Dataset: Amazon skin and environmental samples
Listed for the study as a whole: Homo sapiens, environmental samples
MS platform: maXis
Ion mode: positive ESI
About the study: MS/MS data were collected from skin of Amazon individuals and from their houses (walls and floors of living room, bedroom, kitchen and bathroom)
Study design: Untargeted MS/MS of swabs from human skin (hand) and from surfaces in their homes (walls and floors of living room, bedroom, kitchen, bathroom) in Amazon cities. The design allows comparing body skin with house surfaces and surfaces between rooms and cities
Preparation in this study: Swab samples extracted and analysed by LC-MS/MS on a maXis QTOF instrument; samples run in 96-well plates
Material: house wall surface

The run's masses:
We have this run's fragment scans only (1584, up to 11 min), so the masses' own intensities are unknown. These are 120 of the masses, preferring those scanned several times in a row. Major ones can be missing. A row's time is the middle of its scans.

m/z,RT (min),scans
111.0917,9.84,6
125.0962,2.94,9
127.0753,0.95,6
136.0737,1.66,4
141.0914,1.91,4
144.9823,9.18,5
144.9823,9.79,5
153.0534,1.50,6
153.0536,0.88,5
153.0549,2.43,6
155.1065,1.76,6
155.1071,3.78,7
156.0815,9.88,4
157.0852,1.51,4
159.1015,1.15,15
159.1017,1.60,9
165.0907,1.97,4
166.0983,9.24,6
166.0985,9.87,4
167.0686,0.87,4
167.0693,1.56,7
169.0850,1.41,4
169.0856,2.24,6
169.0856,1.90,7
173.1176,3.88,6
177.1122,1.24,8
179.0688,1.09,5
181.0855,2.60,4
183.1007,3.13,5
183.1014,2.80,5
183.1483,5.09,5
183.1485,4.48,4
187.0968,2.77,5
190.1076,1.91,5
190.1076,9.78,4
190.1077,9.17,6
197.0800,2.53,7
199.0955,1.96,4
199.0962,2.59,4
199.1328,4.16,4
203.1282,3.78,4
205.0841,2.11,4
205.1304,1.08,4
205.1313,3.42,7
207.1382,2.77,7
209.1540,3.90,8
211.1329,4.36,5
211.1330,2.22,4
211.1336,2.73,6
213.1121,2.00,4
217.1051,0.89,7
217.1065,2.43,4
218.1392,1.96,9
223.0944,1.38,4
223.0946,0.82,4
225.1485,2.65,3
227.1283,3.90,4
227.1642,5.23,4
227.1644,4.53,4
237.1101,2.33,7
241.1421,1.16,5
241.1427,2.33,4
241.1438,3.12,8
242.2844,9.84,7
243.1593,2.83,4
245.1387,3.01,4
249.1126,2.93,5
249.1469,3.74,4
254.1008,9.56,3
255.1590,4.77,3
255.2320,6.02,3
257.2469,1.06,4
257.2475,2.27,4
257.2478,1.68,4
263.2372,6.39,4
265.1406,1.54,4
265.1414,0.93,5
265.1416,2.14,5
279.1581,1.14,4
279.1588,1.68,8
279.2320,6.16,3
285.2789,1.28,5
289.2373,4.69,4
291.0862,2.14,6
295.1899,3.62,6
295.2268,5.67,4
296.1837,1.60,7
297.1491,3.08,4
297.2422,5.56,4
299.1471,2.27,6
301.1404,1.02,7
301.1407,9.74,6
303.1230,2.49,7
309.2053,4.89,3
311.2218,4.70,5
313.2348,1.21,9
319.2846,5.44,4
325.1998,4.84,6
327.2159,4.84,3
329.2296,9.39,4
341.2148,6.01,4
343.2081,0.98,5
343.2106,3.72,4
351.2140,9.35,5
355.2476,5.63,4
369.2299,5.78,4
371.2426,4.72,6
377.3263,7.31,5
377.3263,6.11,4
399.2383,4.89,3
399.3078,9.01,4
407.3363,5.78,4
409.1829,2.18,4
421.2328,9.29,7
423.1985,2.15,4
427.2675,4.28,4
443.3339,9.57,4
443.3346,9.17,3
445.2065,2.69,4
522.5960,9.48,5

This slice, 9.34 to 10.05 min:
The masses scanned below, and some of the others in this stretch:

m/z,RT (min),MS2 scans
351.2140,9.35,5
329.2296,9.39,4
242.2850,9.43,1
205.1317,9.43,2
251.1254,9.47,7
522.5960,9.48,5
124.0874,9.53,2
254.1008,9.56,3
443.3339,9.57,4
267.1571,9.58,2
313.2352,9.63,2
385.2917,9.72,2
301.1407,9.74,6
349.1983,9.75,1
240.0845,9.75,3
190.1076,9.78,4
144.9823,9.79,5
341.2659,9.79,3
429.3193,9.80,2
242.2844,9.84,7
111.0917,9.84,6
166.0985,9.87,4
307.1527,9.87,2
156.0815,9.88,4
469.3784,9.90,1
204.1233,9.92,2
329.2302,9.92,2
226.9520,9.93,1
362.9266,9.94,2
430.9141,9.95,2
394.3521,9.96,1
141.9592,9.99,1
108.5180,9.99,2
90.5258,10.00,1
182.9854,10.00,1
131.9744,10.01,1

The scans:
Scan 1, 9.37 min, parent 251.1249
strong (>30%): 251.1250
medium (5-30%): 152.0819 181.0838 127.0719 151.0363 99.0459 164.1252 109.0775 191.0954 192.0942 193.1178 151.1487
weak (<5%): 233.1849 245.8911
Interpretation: Tentative composition C12H20NaO4+. A better scan would help confirm this.

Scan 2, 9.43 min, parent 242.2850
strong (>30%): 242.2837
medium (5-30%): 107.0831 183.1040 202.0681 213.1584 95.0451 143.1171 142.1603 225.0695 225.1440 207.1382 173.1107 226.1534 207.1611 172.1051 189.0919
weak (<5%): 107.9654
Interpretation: Tentative composition C16H36N+.

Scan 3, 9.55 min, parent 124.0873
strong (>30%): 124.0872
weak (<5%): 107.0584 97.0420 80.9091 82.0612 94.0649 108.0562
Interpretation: Likely formula C6H9N3 ([M+H]+, ion C6H10N3+).

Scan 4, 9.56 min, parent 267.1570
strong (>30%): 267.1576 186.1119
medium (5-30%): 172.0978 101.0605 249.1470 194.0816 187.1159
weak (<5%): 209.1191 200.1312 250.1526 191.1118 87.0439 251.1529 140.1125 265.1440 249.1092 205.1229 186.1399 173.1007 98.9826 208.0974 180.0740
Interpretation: Tentative composition C13H24NaO4+. This spectrum alone may not be enough to confirm it.

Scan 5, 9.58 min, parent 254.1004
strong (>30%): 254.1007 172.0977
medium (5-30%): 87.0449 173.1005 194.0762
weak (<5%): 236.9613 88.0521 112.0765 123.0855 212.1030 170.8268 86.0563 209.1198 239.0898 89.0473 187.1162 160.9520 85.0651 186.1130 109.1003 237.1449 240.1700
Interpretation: Tentatively 2-[acetyl(2-acetyloxyethyl)amino]ethyl acetate, CC(=O)OCCN(CCOC(C)=O)C(C)=O (C10H17NO5, [M+Na]+). Confidence 0.61.
Chance of each structure for C10H17NO5 [M+Na]+:
  2-[acetyl(2-acetyloxyethyl)amino]ethyl acetate, CC(=O)OCCN(CCOC(C)=O)C(C)=O (0.61)
  something else (0.39)
Peak assignments:
  87.0449 = C4H7O2+
  172.0977 = C8H14NO3+ loss of C2H3NaO2
  254.1007 = C10H17NNaO5+ precursor

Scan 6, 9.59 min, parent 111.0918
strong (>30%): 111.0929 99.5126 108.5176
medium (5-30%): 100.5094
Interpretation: Tentative composition C6H11N2+. A better scan would help confirm this.

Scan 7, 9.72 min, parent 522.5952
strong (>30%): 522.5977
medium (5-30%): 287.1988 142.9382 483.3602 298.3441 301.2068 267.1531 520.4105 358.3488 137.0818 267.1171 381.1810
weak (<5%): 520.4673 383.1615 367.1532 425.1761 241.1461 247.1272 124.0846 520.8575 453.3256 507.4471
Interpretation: Tentative composition C36H76N+. A better scan would help confirm this.

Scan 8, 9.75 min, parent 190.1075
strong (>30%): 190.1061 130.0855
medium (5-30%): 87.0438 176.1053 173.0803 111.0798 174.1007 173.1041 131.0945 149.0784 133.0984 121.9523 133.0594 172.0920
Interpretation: Composition C8H16NO4+; not identified further. Confidence 0.97.
Peak assignments:
  87.0438 = C4H7O2+
  111.0798 = C7H11O+ loss of CH5NO3
  130.0855 = C6H12NO2+ loss of C2H4O2
  173.0803 = C8H13O4+ loss of NH3
  190.1061 = C8H16NO4+ precursor

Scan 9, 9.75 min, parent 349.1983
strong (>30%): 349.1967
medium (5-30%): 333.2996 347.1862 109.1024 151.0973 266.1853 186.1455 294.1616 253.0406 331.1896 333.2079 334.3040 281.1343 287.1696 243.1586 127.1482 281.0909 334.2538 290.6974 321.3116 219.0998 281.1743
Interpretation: Precursor loses C5H8 to 281.1343. Low-mass fragments fit 127.1482 C9H19+.

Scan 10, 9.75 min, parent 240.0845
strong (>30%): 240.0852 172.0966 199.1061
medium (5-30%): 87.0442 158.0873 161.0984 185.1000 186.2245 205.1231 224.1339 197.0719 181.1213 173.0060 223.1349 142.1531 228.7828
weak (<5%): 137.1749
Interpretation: Tentative composition C9H15NNaO5+. This ion alone may not settle the call.

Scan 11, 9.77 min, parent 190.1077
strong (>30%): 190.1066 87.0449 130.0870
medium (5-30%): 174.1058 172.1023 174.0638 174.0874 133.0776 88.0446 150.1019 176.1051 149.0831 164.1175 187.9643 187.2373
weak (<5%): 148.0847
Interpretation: Tentative composition C8H16NO4+. Confidence 0.86.
Peak assignments:
  87.0449 = C4H7O2+
  130.0870 = C6H12NO2+ loss of C2H4O2
  190.1066 = C8H16NO4+ precursor

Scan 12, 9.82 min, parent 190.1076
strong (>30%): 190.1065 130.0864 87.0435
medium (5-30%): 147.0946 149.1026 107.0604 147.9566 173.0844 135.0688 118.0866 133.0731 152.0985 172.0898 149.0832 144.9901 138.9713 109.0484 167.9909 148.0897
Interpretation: Composition C8H16NO4+; not identified further. Confidence 0.97.
Peak assignments:
  87.0435 = C4H7O2+
  118.0866 = C5H12NO2+ loss of C3H4O2
  130.0864 = C6H12NO2+ loss of C2H4O2
  135.0688 = C8H9NO+•
  190.1065 = C8H16NO4+ precursor

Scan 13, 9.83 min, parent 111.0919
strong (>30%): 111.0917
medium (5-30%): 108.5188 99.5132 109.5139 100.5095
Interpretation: Composition C6H11N2+; not identified further. A better scan would help confirm this.

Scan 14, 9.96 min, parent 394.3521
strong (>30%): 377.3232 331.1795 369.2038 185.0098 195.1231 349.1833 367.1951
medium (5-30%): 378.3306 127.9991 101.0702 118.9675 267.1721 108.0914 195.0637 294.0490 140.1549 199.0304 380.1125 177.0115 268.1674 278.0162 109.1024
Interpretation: Precursor loses NH3 to 377.3232. Low-mass fragments fit 101.0702 C4H9N2O+.

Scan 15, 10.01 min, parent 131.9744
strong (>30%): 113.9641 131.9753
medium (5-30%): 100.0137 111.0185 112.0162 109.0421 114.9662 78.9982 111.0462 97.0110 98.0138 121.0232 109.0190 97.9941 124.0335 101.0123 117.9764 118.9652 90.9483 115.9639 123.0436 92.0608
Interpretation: Reads as inorganic or metal-containing ion. A better scan would help confirm this. Confidence 0.77.

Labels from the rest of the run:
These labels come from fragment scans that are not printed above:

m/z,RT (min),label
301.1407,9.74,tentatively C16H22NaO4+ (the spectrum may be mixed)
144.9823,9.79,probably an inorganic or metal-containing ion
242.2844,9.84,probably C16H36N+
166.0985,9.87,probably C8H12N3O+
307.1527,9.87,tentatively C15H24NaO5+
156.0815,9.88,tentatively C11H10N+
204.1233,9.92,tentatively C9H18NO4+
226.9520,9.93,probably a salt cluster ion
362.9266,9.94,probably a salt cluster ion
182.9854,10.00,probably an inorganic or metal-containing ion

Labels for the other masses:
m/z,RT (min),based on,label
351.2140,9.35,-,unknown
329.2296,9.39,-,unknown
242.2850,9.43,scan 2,tentatively C16H36N+
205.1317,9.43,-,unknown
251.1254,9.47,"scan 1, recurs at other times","tentatively C12H20NaO4+ (perhaps background, or a peak's tail)"
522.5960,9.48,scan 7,tentatively C36H76N+
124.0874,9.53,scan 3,probably C6H9N3 [M+H]+
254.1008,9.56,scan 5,"tentatively 2-[acetyl(2-acetyloxyethyl)amino]ethyl acetate, C10H17NO5 [M+Na]+, usually a lab contaminant"
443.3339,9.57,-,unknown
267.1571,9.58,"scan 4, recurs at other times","tentatively C13H24NaO4+ (perhaps background, or a peak's tail)"
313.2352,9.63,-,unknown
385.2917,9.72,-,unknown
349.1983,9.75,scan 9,unknown
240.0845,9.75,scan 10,tentatively C9H15NNaO5+
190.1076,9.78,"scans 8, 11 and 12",C8H16NO4+
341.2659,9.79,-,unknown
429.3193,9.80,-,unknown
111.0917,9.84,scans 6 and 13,tentatively C6H11N2+
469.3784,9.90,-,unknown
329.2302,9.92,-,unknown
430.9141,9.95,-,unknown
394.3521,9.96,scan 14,unknown
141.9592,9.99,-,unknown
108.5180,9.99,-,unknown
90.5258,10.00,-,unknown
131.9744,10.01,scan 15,probably an inorganic or metal-containing ion